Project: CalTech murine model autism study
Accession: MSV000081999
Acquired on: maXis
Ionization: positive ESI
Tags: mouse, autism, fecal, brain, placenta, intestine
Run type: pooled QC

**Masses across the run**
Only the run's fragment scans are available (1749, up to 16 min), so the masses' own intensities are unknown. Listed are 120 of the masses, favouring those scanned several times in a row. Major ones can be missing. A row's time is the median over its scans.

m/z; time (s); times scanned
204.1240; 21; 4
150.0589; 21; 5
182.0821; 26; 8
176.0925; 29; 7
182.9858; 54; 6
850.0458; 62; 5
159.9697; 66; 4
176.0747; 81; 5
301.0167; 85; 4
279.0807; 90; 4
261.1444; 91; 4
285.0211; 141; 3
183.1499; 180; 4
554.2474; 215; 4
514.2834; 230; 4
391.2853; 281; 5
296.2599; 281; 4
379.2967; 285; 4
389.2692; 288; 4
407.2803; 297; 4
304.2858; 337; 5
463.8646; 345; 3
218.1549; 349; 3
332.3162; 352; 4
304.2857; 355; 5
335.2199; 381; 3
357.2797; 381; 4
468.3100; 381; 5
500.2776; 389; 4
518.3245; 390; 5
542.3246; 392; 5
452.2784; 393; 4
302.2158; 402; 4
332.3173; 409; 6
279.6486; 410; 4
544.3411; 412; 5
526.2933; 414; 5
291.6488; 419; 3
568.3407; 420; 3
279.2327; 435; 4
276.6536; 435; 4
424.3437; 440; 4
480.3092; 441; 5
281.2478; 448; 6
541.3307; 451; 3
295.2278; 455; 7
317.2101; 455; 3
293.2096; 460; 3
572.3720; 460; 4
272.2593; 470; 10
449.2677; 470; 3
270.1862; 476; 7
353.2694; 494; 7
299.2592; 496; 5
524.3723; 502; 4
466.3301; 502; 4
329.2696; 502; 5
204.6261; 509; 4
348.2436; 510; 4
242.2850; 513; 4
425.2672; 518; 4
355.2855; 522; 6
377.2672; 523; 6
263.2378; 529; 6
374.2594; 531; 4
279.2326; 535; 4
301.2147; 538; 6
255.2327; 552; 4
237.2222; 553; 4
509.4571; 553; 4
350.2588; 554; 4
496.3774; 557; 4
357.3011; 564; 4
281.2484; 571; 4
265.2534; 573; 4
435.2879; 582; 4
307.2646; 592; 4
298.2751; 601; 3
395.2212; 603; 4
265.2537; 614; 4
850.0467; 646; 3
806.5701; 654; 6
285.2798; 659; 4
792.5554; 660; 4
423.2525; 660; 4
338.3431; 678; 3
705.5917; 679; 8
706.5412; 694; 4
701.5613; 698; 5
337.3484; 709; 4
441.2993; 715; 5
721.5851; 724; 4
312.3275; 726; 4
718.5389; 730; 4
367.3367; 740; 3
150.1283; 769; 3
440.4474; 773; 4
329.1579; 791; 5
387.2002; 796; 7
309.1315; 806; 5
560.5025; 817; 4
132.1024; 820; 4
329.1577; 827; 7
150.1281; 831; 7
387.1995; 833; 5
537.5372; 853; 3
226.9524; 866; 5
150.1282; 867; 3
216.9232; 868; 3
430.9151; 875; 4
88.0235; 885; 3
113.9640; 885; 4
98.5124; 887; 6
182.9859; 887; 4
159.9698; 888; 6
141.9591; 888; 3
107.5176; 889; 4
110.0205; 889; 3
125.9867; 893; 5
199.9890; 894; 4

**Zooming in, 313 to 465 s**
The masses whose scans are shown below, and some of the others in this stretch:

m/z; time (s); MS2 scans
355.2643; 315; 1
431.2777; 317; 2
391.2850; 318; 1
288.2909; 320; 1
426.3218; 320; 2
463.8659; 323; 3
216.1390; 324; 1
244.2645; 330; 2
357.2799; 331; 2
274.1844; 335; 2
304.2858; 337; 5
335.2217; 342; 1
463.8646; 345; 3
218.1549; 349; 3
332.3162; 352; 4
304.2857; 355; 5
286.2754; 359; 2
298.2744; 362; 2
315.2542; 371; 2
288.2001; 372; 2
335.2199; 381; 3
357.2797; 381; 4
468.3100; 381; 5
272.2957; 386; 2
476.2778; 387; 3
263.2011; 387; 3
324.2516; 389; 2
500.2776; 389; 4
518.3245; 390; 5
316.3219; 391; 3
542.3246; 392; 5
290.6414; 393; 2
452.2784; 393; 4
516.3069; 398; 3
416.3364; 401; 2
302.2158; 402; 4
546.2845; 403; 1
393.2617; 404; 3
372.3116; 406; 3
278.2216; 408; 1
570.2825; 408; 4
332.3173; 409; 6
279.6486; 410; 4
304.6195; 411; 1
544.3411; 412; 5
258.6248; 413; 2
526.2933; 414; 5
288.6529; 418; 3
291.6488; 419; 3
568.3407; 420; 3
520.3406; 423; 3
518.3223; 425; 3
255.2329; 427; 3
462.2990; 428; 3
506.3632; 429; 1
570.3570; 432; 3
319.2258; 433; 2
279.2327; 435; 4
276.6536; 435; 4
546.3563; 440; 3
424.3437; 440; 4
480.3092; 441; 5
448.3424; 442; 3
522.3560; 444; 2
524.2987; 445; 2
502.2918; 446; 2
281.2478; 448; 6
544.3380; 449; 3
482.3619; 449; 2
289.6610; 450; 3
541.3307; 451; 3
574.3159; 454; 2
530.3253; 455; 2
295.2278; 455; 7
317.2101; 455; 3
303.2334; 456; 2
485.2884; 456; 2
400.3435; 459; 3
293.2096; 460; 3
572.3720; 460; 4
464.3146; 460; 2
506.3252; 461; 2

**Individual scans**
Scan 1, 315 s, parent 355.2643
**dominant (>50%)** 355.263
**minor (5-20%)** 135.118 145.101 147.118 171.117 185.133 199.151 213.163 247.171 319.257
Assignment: Composition C24H35O2+; not identified further. May be an in-source fragment.

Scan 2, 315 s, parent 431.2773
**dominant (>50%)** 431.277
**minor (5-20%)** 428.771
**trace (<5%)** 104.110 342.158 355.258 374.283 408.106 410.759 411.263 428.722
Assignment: Ion formula probably C24H40NaO5+. This scan alone may not settle the call.

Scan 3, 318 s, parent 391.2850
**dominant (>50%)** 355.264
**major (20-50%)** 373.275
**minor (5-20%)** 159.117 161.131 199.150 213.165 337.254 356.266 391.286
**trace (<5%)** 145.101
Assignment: Likely cholic acid, CC(CCC(=O)O)C1CCC2C3C(O)CC4CC(O)CCC4(C)C3CC(O)C12C or a close isomer (C24H40O5, [M+H-H2O]+). Confidence 0.77. Likely class: Steroids and steroid derivatives.
Peaks:
- 145.101: C11H13+
- 159.117: C12H15+
- 337.254: C24H33O+ (loss of 3 H2O)
- 355.264: C24H35O2+ (loss of 2 H2O)
- 373.275: C24H37O3+ (loss of H2O)
- 391.286: precursor
Possible structures (probability):
- cholic acid, CC(CCC(=O)O)C1CCC2C3C(O)CC4CC(O)CCC4(C)C3CC(O)C12C as [M+H-H2O]+ 28%
- CC(CCC(=O)O)C1CCC2C3CCC4CC(O)CCC4(C)C34OC4CC12C as [M+H]+ 4%
- 3beta-Hydroxy-11-oxo-5beta-cholan-24-oic Acid, CC(CCC(=O)O)C1CCC2C3CCC4CC(O)CCC4(C)C3C(=O)CC12C as [M+H]+ 4%
- CC(CCC(=O)O)C1CCC2C3C(O)CC4CC(O)CCC4(C)C3C(O)CC12C as [M+H-H2O]+ 4%
- 3alpha,12alpha,15alpha-Trihydroxy-5beta-cholan-24-oic Acid, CC(CCC(=O)O)C1CC(O)C2C3CCC4CC(O)CCC4(C)C3CC(O)C12C as [M+H-H2O]+ 4%
- none of these 56%

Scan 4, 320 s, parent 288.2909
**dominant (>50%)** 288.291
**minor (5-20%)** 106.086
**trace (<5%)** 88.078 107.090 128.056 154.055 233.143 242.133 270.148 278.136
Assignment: Ion formula probably C17H38NO2+.

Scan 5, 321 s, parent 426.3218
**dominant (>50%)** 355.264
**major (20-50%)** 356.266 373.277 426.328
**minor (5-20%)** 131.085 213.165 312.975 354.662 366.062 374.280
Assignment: Elutes with scan 3, and the two masses fit one molecule, C24H40O5, as [M+H-H2O]+ there and [M+NH4]+ here. [M+NH4]+ of C24H40O5; a weak lead is cholic acid, CC(CCC(=O)O)C1CCC2C3C(O)CC4CC(O)CCC4(C)C3CC(O)C12C or something close to it.

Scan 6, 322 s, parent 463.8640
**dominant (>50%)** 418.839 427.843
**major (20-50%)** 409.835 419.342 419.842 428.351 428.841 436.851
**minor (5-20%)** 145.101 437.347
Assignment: Neutral losses: 2 H2O to 427.843. Small ions: 145.101 C11H13+.

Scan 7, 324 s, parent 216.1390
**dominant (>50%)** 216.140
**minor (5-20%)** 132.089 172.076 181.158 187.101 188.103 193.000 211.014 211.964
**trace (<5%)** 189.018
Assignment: Ion formula probably C14H18NO+.

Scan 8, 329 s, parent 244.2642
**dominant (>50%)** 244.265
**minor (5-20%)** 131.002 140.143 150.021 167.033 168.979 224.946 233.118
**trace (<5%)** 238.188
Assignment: Ion formula probably C15H34NO+.

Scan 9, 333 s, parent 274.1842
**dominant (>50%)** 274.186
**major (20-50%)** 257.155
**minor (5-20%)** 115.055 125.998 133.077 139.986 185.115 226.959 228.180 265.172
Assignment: Neutral losses: CH2O2 to 228.180.

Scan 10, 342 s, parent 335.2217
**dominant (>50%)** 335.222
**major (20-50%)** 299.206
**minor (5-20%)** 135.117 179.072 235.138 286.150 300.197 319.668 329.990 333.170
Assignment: Ion formula probably C20H31O4+.

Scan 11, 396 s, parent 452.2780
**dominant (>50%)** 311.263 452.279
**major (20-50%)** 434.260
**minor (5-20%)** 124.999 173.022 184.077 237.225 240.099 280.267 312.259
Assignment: Ion formula probably C21H43NO7P+.

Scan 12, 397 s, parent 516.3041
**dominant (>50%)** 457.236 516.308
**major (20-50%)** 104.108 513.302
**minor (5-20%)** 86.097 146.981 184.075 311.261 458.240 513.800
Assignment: Small ions: 104.108 C5H14NO+, 86.097 C5H12N+. Possible markers: 104.108 (choline).

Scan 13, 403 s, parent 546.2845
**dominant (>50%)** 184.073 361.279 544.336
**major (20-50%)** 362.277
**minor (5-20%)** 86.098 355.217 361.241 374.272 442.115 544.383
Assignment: Ion formula probably C26H45NO9P+.

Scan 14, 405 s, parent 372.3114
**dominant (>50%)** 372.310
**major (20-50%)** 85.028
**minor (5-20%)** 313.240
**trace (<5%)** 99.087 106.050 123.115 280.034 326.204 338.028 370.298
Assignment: Composition C21H42NO4+; not identified further. Confidence 0.98. Likely class: Fatty Acyls.
Peaks:
- 85.028: C4H5O2+
- 106.050: C3H8NO3+
- 372.310: precursor

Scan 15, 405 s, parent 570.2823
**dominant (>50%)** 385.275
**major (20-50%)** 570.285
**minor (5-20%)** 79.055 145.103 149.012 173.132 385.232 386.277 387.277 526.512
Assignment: A weak lead: LPS 22:6, C28H44NO9P, [M+H]+. This scan alone may not settle the call. Confidence 0.54.
Peaks:
- 79.055: C6H7+
- 385.275: C25H37O3+
- 570.285: precursor

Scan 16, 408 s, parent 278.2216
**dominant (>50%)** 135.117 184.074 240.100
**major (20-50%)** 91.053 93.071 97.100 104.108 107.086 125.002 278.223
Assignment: Small ions: 135.117 C10H15+, 107.086 C8H11+, 104.108 C5H14NO+. Possible markers: 104.108 (choline).

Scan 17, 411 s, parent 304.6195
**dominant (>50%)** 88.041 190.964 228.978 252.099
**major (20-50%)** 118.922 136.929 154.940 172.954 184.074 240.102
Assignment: Unassigned.

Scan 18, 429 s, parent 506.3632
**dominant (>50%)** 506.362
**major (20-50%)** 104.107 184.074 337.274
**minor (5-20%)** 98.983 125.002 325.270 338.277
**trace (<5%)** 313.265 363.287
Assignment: Composition C26H53NO6P+; not identified further. Confidence 0.95. Likely class: Glycerophospholipids.
Peaks:
- 104.107: C5H14NO+
- 184.074: C5H15NO4P+
- 337.274: C21H37O3+
- 506.362: precursor

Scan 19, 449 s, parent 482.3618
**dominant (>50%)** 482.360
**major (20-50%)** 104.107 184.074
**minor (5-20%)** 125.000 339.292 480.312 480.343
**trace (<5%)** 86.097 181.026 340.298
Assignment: Probably LPC O-16:0, C24H52NO6P, as [M+H]+. Confidence 0.75.
Peaks:
- 86.097: C5H12N+
- 104.107: C5H14NO+
- 125.000: C2H6O4P+
- 181.026: C5H10O5P+
- 184.074: C5H15NO4P+
- 339.292: C21H39O3+
- 482.360: precursor

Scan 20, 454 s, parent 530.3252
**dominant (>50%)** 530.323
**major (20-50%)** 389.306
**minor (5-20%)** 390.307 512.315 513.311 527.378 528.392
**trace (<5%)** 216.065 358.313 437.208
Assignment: Composition C27H49NO7P+; not identified further. Confidence 0.95. Likely class: Glycerophospholipids.
Peaks:
- 358.313: C24H40NO+
- 389.306: C25H41O3+
- 512.315: C27H47NO6P+ (loss of H2O)
- 530.323: precursor

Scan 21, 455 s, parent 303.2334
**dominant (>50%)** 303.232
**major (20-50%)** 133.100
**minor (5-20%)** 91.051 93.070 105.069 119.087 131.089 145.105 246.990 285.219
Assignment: Ion formula probably C20H31O2+.

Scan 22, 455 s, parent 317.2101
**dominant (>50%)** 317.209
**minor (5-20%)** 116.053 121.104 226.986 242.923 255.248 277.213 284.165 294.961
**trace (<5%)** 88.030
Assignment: Composition C18H30NaO3+; not identified further. This ion alone may not settle the call.

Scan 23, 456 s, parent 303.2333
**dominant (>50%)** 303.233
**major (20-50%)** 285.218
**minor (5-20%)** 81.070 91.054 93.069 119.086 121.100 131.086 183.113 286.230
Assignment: Composition C20H31O2+; not identified further.

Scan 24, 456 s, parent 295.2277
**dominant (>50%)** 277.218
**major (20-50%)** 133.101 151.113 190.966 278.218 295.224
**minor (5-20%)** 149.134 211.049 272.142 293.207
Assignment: Composition C18H31O3+; not identified further.

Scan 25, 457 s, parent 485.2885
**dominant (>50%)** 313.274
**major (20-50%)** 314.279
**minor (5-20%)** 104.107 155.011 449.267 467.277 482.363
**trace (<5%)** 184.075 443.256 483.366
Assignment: A weak lead: LPG 16:0, C22H45O9P, [M+H]+. This scan alone may not settle the call. Confidence 0.69.
Peaks:
- 155.011: C3H8O5P+
- 313.274: C19H37O3+
- 449.267: C22H42O7P+ (loss of 2 H2O)
- 467.277: C22H44O8P+ (loss of H2O)

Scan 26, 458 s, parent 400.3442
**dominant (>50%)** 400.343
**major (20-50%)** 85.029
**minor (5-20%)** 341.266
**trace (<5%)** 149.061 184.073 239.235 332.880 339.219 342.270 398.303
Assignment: Ion formula probably C23H46NO4+. Confidence 0.80. Likely class: Fatty Acyls.
Peaks:
- 85.029: C4H5O2+
- 400.343: precursor

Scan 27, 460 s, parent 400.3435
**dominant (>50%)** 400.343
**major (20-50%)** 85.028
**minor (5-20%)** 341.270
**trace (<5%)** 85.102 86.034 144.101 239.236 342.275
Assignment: Composition C23H46NO4+; not identified further. Confidence 0.98. Likely class: Fatty Acyls. This scan alone may not settle the call.
Peaks:
- 85.028: C4H5O2+
- 341.270: C20H37O4+ (loss of C3H9N)
- 400.343: precursor

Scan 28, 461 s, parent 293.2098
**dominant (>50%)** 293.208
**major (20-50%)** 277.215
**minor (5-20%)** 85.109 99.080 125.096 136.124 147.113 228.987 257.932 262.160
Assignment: Small ions: 125.096 C8H13O+.

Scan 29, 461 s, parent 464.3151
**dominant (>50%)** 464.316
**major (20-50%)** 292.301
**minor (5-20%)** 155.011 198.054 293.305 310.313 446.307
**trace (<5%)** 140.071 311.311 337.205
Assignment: Probably LPE O-18:2, C23H46NO6P, as [M+H]+. Confidence 0.74.
Peaks:
- 140.071: C7H10NO2+
- 155.011: C3H8O5P+
- 198.054: C5H13NO5P+
- 292.301: C20H38N+
- 310.313: C20H40NO+
- 464.316: precursor

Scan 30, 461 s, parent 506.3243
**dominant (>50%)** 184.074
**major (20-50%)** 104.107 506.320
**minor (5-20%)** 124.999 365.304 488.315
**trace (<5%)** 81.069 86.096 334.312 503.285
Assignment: Composition C25H49NO7P+; not identified further. Confidence 0.99. Likely class: Glycerophospholipids.
Peaks:
- 104.107: C5H14NO+
- 184.074: C5H15NO4P+
- 488.315: C25H47NO6P+ (loss of H2O)
- 506.320: precursor

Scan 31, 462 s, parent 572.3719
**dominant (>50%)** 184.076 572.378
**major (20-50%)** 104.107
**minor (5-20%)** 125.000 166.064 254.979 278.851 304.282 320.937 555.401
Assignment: Small ions: 104.107 C5H14NO+. Possible markers: 104.107 (choline). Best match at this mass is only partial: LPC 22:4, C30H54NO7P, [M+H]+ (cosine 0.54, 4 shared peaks).

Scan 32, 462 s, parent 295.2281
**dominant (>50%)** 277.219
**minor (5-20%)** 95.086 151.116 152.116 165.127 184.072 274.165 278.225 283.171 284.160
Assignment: Ion formula probably C18H31O3+.

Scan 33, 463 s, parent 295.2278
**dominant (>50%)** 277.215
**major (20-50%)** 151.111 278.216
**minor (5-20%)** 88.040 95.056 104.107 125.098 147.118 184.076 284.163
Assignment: Ion formula probably C18H31O3+.

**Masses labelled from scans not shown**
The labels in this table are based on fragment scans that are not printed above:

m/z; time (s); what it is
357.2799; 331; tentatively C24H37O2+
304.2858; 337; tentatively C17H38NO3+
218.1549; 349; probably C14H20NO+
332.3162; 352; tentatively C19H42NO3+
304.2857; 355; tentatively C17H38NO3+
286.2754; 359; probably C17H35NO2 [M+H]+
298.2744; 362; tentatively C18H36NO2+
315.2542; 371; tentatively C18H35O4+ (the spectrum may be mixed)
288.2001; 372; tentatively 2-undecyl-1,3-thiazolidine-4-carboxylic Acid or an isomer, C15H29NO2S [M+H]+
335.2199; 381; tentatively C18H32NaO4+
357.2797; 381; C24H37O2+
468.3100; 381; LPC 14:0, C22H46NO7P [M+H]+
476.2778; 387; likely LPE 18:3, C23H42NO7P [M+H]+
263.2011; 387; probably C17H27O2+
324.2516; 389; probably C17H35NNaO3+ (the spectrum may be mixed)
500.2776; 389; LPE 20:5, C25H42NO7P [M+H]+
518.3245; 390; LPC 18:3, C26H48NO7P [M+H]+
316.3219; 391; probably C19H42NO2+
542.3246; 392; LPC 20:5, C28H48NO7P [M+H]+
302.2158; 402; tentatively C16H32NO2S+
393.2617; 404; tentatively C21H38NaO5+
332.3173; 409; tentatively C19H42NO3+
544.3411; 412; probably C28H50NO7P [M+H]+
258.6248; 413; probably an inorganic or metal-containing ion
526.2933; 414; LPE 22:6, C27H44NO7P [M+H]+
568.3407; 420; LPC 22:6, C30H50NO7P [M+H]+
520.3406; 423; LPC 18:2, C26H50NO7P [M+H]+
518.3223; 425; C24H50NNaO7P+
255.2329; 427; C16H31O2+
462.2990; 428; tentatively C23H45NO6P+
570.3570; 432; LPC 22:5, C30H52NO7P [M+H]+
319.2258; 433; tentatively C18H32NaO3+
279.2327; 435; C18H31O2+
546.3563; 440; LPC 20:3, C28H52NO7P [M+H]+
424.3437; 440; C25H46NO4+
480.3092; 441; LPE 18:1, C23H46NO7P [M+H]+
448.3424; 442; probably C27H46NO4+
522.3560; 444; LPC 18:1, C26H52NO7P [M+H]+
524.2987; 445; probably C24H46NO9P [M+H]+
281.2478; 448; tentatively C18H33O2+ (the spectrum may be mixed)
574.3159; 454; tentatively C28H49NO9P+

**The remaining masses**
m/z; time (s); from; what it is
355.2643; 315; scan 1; probably C24H35O2+
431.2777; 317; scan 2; tentatively C24H40NaO5+
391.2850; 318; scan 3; likely cholic acid or an isomer, C24H40O5 [M+H-H2O]+
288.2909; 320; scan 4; tentatively C17H38NO2+
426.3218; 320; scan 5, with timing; probably [M+NH4]+ of the molecule that gives 391.2850 (likely cholic acid or an isomer)
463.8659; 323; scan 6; unlabelled
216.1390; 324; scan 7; tentatively C14H18NO+
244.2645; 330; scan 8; tentatively C15H34NO+
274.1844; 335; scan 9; unlabelled
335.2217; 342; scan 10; tentatively C20H31O4+
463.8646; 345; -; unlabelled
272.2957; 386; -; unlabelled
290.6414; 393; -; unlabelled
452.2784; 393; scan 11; tentatively C21H43NO7P+
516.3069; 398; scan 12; unlabelled
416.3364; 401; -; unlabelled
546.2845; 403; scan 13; tentatively C26H45NO9P+
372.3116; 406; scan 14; C21H42NO4+
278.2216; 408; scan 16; unlabelled
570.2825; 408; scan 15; tentatively LPS 22:6, C28H44NO9P [M+H]+
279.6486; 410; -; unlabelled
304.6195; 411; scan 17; unlabelled
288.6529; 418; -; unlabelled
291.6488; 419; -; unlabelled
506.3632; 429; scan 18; C26H53NO6P+
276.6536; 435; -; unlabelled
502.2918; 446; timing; probably [M+Na]+ of the molecule that gives 480.3092 (LPE 18:1)
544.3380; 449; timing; probably [M+Na]+ of the molecule that gives 522.3560 (LPC 18:1)
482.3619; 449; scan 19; likely LPC O-16:0, C24H52NO6P [M+H]+
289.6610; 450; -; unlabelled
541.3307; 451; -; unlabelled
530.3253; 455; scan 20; C27H49NO7P+
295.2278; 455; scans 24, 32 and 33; probably C18H31O3+
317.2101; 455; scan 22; probably C18H30NaO3+
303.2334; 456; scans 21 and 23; tentatively C20H31O2+
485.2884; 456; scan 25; tentatively LPG 16:0, C22H45O9P [M+H]+
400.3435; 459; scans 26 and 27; tentatively C23H46NO4+
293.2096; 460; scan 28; unlabelled
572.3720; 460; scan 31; unlabelled
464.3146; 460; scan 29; likely LPE O-18:2, C23H46NO6P [M+H]+
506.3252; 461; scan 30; C25H49NO7P+

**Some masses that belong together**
- At 318 s, 2 masses probably come from one molecule, likely cholic acid or an isomer (C24H40O5): 391.2850 [M+H-H2O]+ and 426.3218 [M+NH4]+.
- At 441 s, 2 masses probably come from one molecule, LPE 18:1 (C23H46NO7P): 480.3092 [M+H]+ and 502.2918 [M+Na]+.
- At 444 s, 2 masses probably come from one molecule, LPC 18:1 (C26H52NO7P): 522.3560 [M+H]+ and 544.3380 [M+Na]+.